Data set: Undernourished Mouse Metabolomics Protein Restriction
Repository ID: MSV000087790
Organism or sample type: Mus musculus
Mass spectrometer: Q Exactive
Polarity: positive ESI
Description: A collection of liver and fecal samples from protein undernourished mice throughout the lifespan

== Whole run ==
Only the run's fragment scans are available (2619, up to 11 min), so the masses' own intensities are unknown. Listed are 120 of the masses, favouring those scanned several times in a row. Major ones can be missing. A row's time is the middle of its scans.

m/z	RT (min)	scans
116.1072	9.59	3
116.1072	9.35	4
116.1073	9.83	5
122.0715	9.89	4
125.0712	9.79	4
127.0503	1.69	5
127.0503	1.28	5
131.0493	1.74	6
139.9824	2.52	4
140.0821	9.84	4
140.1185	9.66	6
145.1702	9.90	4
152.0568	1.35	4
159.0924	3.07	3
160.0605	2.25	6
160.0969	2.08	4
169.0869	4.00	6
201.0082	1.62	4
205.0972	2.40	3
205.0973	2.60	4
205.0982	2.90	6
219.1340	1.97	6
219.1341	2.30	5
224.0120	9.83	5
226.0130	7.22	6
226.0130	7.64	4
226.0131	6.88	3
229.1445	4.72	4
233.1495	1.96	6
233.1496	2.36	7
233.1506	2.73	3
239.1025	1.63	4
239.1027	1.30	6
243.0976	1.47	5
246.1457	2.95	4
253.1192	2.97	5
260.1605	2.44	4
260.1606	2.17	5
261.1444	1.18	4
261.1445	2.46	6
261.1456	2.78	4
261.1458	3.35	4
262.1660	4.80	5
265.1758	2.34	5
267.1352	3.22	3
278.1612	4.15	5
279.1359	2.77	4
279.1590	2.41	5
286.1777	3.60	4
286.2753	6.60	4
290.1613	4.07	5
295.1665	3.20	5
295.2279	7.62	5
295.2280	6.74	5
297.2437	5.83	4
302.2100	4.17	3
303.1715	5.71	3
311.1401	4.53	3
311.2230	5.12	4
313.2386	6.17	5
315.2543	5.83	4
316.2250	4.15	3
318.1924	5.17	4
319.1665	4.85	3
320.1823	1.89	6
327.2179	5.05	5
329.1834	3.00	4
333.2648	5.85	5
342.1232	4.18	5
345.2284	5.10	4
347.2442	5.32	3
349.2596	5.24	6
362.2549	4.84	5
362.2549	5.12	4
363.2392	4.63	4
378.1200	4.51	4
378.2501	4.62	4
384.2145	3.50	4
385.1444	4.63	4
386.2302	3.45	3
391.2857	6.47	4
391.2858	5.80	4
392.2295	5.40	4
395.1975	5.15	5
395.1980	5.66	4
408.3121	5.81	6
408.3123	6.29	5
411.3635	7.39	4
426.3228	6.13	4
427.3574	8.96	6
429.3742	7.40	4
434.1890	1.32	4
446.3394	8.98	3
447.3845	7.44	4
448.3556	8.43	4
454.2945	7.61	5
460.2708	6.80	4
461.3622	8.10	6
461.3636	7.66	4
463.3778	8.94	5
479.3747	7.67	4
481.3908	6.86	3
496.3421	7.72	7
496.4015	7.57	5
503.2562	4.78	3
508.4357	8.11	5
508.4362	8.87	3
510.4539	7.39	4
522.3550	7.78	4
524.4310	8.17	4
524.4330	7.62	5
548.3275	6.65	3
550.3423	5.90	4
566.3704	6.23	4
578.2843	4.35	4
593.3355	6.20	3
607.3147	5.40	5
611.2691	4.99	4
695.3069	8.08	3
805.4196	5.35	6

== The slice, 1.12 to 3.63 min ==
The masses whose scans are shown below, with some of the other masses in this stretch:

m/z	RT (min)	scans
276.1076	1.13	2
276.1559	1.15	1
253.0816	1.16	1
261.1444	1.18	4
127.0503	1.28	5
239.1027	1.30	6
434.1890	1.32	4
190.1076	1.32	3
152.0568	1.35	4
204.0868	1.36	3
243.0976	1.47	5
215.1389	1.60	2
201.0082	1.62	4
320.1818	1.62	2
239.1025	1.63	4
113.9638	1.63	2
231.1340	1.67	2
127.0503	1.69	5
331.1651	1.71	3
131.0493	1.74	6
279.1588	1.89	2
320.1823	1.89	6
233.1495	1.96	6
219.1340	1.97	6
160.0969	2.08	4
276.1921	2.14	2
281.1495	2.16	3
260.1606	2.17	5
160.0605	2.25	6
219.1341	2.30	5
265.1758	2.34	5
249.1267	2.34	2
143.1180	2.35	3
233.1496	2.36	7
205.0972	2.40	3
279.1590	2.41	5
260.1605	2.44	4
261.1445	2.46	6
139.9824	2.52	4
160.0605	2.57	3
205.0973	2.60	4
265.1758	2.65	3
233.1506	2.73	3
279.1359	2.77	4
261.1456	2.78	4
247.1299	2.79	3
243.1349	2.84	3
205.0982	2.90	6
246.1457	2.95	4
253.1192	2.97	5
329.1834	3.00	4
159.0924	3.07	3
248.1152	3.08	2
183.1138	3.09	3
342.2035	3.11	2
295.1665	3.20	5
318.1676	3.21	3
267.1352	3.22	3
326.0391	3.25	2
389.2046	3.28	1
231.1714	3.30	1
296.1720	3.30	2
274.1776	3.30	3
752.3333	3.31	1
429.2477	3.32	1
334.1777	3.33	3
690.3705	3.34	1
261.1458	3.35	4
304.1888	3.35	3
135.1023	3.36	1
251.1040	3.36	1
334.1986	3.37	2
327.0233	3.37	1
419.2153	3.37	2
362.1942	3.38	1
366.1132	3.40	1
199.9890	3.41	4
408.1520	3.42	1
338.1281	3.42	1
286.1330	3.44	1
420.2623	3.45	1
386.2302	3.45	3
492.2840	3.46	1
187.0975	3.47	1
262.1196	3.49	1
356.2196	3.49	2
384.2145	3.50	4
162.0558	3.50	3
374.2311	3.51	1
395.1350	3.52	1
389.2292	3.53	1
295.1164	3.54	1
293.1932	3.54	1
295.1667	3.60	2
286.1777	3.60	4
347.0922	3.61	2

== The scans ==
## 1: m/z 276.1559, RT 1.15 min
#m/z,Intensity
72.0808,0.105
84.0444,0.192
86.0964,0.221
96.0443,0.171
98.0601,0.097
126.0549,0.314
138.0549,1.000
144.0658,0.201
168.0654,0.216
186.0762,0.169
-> C11H22N3O5+; most likely C11H21N3O5 as [M+H]+. No structure assigned. A better scan would help confirm this. Estimated probability 0.92.
Chance of each structure for C11H21N3O5 [M+H]+: Gly-Ile-Ser, CCC(C)C(NC(=O)CN)C(=O)NC(CO)C(=O)O 8% | Gly-Val-Thr, CC(C)C(NC(=O)CN)C(=O)NC(C(=O)O)C(C)O 3% | Gly-Leu-Ser, CC(C)CC(NC(=O)CN)C(=O)NC(CO)C(=O)O 3% | not listed 86%

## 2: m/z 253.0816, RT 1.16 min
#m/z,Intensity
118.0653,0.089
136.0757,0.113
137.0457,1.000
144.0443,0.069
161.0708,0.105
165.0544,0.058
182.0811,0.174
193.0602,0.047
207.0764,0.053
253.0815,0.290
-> Tentative composition C11H13N2O5+. Estimated probability 0.58.
Chance of each structure for C11H12N2O5 [M+H]+: NC(=O)C(=O)NC(Cc1ccc(O)cc1)C(=O)O (in silico) 12% | not listed 88%

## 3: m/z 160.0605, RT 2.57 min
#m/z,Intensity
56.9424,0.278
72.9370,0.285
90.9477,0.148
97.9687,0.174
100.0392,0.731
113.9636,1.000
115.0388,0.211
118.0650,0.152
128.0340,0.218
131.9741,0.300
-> C6H10NO4+; most likely C6H9NO4 as [M+H]+. No structure assigned. Some main peaks are unassigned, so the spectrum may be mixed.

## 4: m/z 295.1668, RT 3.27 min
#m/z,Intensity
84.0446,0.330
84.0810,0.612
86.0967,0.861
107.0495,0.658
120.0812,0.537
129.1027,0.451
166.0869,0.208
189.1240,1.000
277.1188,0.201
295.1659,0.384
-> [M+H]+ of C15H22N2O4; best candidate, uncertain: CC(=O)NC(CCCCNCc1ccccc1O)C(=O)O. Estimated probability 0.55.
Chance of each structure for C15H22N2O4 [M+H]+: CC(=O)NC(CCCCNCc1ccccc1O)C(=O)O 55% | CC(=O)N(Cc1ccccc1O)C(CCCCN)C(=O)O 8% | CC(=O)NC(CCCCNCc1ccc(O)cc1)C(=O)O (in silico) 3% | not listed 34%

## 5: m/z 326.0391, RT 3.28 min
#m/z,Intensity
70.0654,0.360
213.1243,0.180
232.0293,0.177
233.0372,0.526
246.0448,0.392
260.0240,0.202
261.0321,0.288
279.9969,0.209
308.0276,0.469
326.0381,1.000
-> [M+H]+ of C11H11N5O3S2; best candidate, uncertain: Urothion, CSc1c(C(O)CO)sc2nc3nc(N)[nH]c(=O)c3nc12. Estimated probability 0.68.
Chance of each structure for C11H11N5O3S2 [M+H]+: Urothion, CSc1c(C(O)CO)sc2nc3nc(N)[nH]c(=O)c3nc12 68% | not listed 32%

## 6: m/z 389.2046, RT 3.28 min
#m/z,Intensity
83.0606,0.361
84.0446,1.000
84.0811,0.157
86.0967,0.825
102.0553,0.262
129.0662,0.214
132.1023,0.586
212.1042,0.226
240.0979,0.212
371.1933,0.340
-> Tentatively Gln-Glu-Leu, CC(C)CC(NC(=O)C(CCC(=O)O)NC(=O)C(N)CCC(N)=O)C(=O)O or a related isomer (C16H28N4O7, [M+H]+). Estimated probability 0.50. Class: Carboxylic acids and derivatives.
Chance of each structure for C16H28N4O7 [M+H]+: Gln-Glu-Leu, CC(C)CC(NC(=O)C(CCC(=O)O)NC(=O)C(N)CCC(N)=O)C(=O)O 34% | Gln-Glu-Ile, CCC(C)C(NC(=O)C(CCC(=O)O)NC(=O)C(N)CCC(N)=O)C(=O)O 9% | Glu-Gln-Leu, CC(C)CC(NC(=O)C(CCC(N)=O)NC(=O)C(N)CCC(=O)O)C(=O)O 8% | not listed 49%

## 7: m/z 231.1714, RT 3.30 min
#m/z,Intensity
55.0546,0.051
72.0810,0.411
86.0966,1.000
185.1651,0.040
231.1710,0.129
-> Tentatively H-Ile-Val-OH, CCC(C)C(N)C(=O)NC(C(=O)O)C(C)C or a related isomer (C11H22N2O3, [M+H]+). Estimated probability 0.52.

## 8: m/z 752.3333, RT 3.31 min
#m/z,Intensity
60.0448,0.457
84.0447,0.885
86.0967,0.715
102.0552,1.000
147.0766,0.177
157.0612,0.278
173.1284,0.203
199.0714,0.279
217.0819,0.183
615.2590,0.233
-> Tentative composition C29H50N7O16+. Estimated probability 0.62.

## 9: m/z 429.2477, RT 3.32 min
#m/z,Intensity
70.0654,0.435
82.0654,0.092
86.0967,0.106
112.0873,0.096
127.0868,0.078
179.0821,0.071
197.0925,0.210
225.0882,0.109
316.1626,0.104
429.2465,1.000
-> Tentative formulas, best first: C23H33N4O4+, score 0.19. Small ions: 86.0967 C5H12N+, 82.0654 C5H8N+, 70.0654 C4H8N+. Often a marker: 86.0967 (leucine or isoleucine immonium), 70.0654 (proline immonium); isomers are possible.

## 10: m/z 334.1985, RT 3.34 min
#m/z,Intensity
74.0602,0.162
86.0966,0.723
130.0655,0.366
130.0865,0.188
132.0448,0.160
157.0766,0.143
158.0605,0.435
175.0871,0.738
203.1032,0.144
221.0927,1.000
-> C14H28N3O6+; most likely C14H27N3O6 as [M+H]+. No structure assigned. A better scan would help confirm this. Estimated probability 0.76.

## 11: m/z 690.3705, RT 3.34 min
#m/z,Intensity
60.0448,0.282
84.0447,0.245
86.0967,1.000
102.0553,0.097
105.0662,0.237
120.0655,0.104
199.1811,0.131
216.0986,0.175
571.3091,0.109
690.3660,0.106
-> C29H52N7O12+; most likely C29H51N7O12 as [M+H]+. No structure assigned. A better scan would help confirm this. Estimated probability 0.88.

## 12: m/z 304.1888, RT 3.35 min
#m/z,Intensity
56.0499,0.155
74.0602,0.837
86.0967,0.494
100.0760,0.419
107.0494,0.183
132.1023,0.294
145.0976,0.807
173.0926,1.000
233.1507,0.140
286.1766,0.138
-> C13H26N3O5+; most likely C13H25N3O5 as [M+H]+. No structure assigned. A better scan would help confirm this. Estimated probability 0.86.

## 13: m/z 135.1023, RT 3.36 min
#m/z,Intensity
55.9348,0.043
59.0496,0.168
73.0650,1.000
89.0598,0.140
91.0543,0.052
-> Likely 2-(2-Ethoxyethoxy)ethanol, CCOCCOCCO (C6H14O3, [M+H]+). Estimated probability 0.79.
Chance of each structure for C6H14O3 [M+H]+: 2-(2-Ethoxyethoxy)ethanol, CCOCCOCCO 79% | not listed 21%

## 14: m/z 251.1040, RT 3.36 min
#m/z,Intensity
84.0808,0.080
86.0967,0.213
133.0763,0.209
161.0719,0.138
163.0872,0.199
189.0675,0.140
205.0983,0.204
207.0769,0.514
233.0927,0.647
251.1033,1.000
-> Composition C12H15N2O4+; not identified further. A better scan would help confirm this. Estimated probability 0.92.

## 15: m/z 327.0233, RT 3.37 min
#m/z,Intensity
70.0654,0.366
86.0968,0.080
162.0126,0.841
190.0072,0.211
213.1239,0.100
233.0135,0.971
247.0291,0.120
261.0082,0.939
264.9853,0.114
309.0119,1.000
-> [M+H]+ of C11H10N4O4S2; best candidate, uncertain: Hirudonucleodisulfide b, CSc1c(C(O)CO)sc2nc3[nH]c(=O)[nH]c(=O)c3nc12. Estimated probability 0.60. Class: Pteridines and derivatives. A better scan would help confirm this.
Chance of each structure for C11H10N4O4S2 [M+H]+: Hirudonucleodisulfide b, CSc1c(C(O)CO)sc2nc3[nH]c(=O)[nH]c(=O)c3nc12 60% | not listed 40%

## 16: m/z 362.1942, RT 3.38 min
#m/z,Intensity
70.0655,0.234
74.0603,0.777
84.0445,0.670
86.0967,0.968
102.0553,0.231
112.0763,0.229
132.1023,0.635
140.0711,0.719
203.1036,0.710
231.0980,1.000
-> C15H28N3O7+; most likely C15H27N3O7 as [M+H]+. No structure assigned. Estimated probability 0.99.
Chance of each structure for C15H27N3O7 [M+H]+: Thr-Glu-Leu, CC(C)CC(NC(=O)C(CCC(=O)O)NC(=O)C(N)C(C)O)C(=O)O 25% | Thr-Glu-Ile, CCC(C)C(NC(=O)C(CCC(=O)O)NC(=O)C(N)C(C)O)C(=O)O 9% | not listed 66%

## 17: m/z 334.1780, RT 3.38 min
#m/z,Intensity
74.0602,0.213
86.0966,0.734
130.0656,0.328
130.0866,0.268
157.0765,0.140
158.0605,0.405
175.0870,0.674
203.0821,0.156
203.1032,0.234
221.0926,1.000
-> C17H24N3O4+; most likely C17H23N3O4 as [M+H]+. No structure assigned. Estimated probability 0.78.
Chance of each structure for C17H23N3O4 [M+H]+: CC(C)CC(NC(=O)C(N)CC1C(=O)Nc2ccccc21)C(=O)O 14% | CC(C)CC(N)C(=O)NC(CC1C(=O)Nc2ccccc21)C(=O)O (in silico) 7% | not listed 79%

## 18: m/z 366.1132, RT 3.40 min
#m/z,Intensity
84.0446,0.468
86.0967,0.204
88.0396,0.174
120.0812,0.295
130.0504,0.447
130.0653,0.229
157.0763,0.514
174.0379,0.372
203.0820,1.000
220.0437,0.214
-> Tentative composition C16H20N3O5S+. Estimated probability 0.66.
Chance of each structure for C16H19N3O5S [M+H]+: CC(=O)NC(CSC(c1c[nH]c2ccccc12)C(N)C(=O)O)C(=O)O (in silico) 17% | not listed 83%

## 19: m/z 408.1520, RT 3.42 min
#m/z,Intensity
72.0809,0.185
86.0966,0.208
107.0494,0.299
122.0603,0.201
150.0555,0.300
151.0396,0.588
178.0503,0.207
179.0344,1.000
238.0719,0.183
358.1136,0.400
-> C16H26NO11+; most likely C16H25NO11 as [M+H]+. No structure assigned. A better scan would help confirm this. Estimated probability 0.84.

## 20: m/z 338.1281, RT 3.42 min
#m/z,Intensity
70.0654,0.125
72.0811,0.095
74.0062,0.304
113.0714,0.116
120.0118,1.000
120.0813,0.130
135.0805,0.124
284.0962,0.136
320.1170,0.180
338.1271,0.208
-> Tentative formulas, best first: C13H24NO7S+, score 0.46. Neutral losses: H2O to 320.1170, 3 H2O to 284.0962. Small ions: 120.0813 C8H10N+, 113.0714 C5H9N2O+, 72.0811 C4H10N+, 70.0654 C4H8N+.

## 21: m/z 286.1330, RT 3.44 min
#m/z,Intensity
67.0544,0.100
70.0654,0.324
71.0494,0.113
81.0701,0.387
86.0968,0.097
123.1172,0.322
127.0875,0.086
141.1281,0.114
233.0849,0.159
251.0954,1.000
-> Tentative composition C10H24NO6S+. Estimated probability 0.70.

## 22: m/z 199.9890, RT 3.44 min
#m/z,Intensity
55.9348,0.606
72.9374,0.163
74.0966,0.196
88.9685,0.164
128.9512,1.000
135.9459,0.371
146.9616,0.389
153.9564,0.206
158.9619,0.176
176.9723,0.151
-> Likely inorganic or metal-containing ion. Estimated probability 0.80.

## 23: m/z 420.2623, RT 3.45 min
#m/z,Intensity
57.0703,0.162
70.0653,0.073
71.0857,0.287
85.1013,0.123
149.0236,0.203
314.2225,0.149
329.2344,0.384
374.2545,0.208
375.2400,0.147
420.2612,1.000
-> Tentative composition C21H34N5O4+. Estimated probability 0.50.

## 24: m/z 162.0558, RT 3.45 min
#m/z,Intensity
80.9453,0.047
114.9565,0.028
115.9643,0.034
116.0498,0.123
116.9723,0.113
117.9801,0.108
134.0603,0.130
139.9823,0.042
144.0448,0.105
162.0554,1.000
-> Composition C9H8NO2+; not identified further. A better scan would help confirm this.

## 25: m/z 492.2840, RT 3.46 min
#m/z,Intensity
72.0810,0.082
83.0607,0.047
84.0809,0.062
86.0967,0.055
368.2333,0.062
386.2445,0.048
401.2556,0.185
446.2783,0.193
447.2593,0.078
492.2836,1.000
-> Tentative composition C24H38N5O6+. A better scan would help confirm this. Estimated probability 0.77.

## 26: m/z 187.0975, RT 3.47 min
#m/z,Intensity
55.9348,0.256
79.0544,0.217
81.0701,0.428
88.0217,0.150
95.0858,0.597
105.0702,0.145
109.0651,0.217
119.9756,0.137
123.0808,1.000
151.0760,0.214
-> C9H15O4+; most likely C9H14O4 as [M+H]+. No structure assigned. A better scan would help confirm this. Estimated probability 0.74.

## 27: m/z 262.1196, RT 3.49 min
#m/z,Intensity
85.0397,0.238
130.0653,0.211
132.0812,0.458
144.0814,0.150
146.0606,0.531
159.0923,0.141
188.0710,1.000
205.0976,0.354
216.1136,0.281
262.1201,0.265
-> Tentatively Glycyl-tryptophan, NCC(=O)NC(Cc1c[nH]c2ccccc12)C(=O)O or a related isomer (C13H15N3O3, [M+H]+). Estimated probability 0.67.

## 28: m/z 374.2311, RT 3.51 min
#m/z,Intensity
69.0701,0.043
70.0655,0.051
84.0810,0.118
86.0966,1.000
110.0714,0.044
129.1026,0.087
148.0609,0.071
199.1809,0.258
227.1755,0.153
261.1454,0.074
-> Tentatively Ile-Ile-Glu, CCC(C)C(N)C(=O)NC(C(=O)NC(CCC(=O)O)C(=O)O)C(C)CC or a related isomer (C17H31N3O6, [M+H]+). Estimated probability 0.51.
Chance of each structure for C17H31N3O6 [M+H]+: Ile-Ile-Glu, CCC(C)C(N)C(=O)NC(C(=O)NC(CCC(=O)O)C(=O)O)C(C)CC 17% | Leu-Leu-Glu, CC(C)CC(N)C(=O)NC(CC(C)C)C(=O)NC(CCC(=O)O)C(=O)O 10% | Ile-Leu-Glu, CCC(C)C(N)C(=O)NC(CC(C)C)C(=O)NC(CCC(=O)O)C(=O)O 7% | Leu-Ile-Glu, CCC(C)C(NC(=O)C(N)CC(C)C)C(=O)NC(CCC(=O)O)C(=O)O 5% | not listed 61%

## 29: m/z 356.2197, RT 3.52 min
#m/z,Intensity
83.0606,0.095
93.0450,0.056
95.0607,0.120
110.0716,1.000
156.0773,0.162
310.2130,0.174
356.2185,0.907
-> C17H30N3O5+; most likely C17H29N3O5 as [M+H]+. No structure assigned. Estimated probability 0.88.

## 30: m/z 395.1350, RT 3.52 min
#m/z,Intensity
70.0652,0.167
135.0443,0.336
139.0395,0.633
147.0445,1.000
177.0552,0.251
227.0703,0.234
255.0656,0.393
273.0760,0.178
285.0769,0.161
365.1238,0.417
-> Neutral losses: CH2O to 365.1238. Small ions: 70.0652 C4H8N+. Often a marker: 70.0652 (proline immonium); isomers are possible.

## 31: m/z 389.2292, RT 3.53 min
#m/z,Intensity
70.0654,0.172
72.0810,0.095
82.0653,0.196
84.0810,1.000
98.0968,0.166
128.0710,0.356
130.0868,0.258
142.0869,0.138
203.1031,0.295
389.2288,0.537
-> C18H33N2O7+; most likely C18H32N2O7 as [M+H]+. No structure assigned. A better scan would help confirm this. Estimated probability 0.89.

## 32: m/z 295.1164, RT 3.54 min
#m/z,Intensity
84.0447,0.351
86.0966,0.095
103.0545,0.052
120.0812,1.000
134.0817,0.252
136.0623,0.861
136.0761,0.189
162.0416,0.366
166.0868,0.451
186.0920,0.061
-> Tentative composition C11H15N6O4+. Estimated probability 0.65.

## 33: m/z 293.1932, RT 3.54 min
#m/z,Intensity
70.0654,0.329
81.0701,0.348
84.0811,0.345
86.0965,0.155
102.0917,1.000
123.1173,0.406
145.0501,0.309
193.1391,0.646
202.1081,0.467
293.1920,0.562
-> Small ions: 123.1173 C9H15+, 86.0965 C5H12N+, 84.0811 C5H10N+, 81.0701 C6H9+, 70.0654 C4H8N+. Often a marker: 86.0965 (leucine or isoleucine immonium), 84.0811 (lysine or pipecolate immonium), 70.0654 (proline immonium); isomers are possible.

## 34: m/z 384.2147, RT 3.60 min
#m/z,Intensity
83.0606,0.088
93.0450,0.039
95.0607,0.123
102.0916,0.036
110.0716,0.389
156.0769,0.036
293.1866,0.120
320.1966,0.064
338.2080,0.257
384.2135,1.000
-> Tentative composition C18H30N3O6+. A better scan would help confirm this. Estimated probability 0.66.

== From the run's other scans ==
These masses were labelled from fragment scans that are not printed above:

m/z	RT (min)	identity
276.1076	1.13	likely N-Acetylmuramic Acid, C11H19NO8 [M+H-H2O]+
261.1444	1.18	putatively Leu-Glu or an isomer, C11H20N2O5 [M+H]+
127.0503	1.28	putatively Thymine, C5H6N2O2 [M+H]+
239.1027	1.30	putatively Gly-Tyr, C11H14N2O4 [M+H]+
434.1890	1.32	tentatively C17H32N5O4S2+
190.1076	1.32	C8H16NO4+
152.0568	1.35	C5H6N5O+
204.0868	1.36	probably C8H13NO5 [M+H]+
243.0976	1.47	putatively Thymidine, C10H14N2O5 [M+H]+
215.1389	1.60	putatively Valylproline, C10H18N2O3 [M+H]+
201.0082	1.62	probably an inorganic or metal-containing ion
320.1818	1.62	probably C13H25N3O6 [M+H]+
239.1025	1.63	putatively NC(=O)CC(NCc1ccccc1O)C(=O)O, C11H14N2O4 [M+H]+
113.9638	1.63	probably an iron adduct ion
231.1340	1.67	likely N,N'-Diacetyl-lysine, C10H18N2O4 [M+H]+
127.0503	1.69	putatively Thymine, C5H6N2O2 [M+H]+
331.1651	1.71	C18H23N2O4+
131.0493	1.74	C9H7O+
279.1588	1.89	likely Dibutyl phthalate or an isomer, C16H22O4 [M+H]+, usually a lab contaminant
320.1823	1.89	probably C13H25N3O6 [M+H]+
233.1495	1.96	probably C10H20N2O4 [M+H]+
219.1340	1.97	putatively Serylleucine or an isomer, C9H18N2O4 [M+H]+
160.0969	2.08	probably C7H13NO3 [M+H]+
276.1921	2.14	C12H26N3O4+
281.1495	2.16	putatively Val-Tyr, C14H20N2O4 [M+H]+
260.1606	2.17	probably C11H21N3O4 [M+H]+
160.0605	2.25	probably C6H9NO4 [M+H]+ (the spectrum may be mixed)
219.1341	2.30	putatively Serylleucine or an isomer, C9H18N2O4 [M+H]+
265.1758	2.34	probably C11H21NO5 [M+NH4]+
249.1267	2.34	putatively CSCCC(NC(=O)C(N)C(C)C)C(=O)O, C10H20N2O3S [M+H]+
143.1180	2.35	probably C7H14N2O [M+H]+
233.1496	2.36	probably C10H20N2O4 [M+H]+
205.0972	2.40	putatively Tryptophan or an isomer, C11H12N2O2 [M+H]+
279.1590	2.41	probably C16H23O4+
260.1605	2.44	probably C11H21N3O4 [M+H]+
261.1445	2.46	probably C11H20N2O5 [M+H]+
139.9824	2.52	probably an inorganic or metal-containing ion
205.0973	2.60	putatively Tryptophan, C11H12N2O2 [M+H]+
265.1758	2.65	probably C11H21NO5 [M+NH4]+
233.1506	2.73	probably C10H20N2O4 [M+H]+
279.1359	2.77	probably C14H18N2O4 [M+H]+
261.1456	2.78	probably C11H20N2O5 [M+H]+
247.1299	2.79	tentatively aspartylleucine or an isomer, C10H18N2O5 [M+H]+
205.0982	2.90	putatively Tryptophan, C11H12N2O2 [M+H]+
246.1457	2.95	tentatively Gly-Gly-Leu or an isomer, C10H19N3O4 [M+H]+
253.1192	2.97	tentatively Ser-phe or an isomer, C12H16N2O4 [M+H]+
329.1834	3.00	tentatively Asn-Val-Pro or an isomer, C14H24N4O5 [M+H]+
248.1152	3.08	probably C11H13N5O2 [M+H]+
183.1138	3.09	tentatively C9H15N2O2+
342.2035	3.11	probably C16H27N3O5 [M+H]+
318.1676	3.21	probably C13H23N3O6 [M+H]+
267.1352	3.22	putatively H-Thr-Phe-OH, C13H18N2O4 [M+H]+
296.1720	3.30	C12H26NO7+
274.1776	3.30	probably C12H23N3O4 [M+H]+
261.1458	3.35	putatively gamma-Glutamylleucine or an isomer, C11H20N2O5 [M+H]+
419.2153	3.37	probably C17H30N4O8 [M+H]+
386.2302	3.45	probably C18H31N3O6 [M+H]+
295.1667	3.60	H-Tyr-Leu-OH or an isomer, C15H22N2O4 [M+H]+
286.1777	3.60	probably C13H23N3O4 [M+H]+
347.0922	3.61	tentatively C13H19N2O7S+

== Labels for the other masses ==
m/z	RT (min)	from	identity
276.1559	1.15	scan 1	probably C11H21N3O5 [M+H]+
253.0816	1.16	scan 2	tentatively C11H13N2O5+
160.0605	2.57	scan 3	probably C6H9NO4 [M+H]+ (the spectrum may be mixed)
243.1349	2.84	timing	probably [M+H-H2O]+ of the molecule that gives 261.1456 (C11H20N2O5)
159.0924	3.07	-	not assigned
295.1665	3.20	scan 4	tentatively CC(=O)NC(CCCCNCc1ccccc1O)C(=O)O, C15H22N2O4 [M+H]+
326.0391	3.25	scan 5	tentatively Urothion, C11H11N5O3S2 [M+H]+
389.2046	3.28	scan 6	tentatively Gln-Glu-Leu or an isomer, C16H28N4O7 [M+H]+
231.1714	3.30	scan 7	tentatively H-Ile-Val-OH or an isomer, C11H22N2O3 [M+H]+
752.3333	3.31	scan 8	tentatively C29H50N7O16+
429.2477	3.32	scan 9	not assigned
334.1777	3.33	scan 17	probably C17H23N3O4 [M+H]+
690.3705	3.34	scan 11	probably C29H51N7O12 [M+H]+
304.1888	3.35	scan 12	probably C13H25N3O5 [M+H]+
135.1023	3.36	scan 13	likely 2-(2-Ethoxyethoxy)ethanol, C6H14O3 [M+H]+, usually a lab contaminant
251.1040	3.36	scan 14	probably C12H15N2O4+
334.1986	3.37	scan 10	probably C14H27N3O6 [M+H]+
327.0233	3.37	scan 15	tentatively Hirudonucleodisulfide b, C11H10N4O4S2 [M+H]+
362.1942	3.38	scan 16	probably C15H27N3O7 [M+H]+
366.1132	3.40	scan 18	tentatively C16H20N3O5S+
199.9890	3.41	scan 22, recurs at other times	probably an inorganic or metal-containing ion (perhaps background, or a peak's tail)
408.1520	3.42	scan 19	probably C16H25NO11 [M+H]+
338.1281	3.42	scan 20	not assigned
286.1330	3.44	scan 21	tentatively C10H24NO6S+
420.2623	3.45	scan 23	tentatively C21H34N5O4+
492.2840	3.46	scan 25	tentatively C24H38N5O6+
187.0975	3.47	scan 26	probably C9H14O4 [M+H]+
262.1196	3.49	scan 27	tentatively Glycyl-tryptophan or an isomer, C13H15N3O3 [M+H]+
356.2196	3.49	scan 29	probably C17H29N3O5 [M+H]+
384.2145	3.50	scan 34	tentatively C18H30N3O6+
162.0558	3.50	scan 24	probably C9H8NO2+
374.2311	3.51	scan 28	tentatively Ile-Ile-Glu or an isomer, C17H31N3O6 [M+H]+
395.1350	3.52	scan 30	not assigned
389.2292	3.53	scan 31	probably C18H32N2O7 [M+H]+
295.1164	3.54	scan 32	tentatively C11H15N6O4+
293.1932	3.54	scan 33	not assigned

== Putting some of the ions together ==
- At 2.78 min, 2 masses probably come from one molecule, C11H20N2O5: 261.1456 [M+H]+ and 243.1349 [M+H-H2O]+.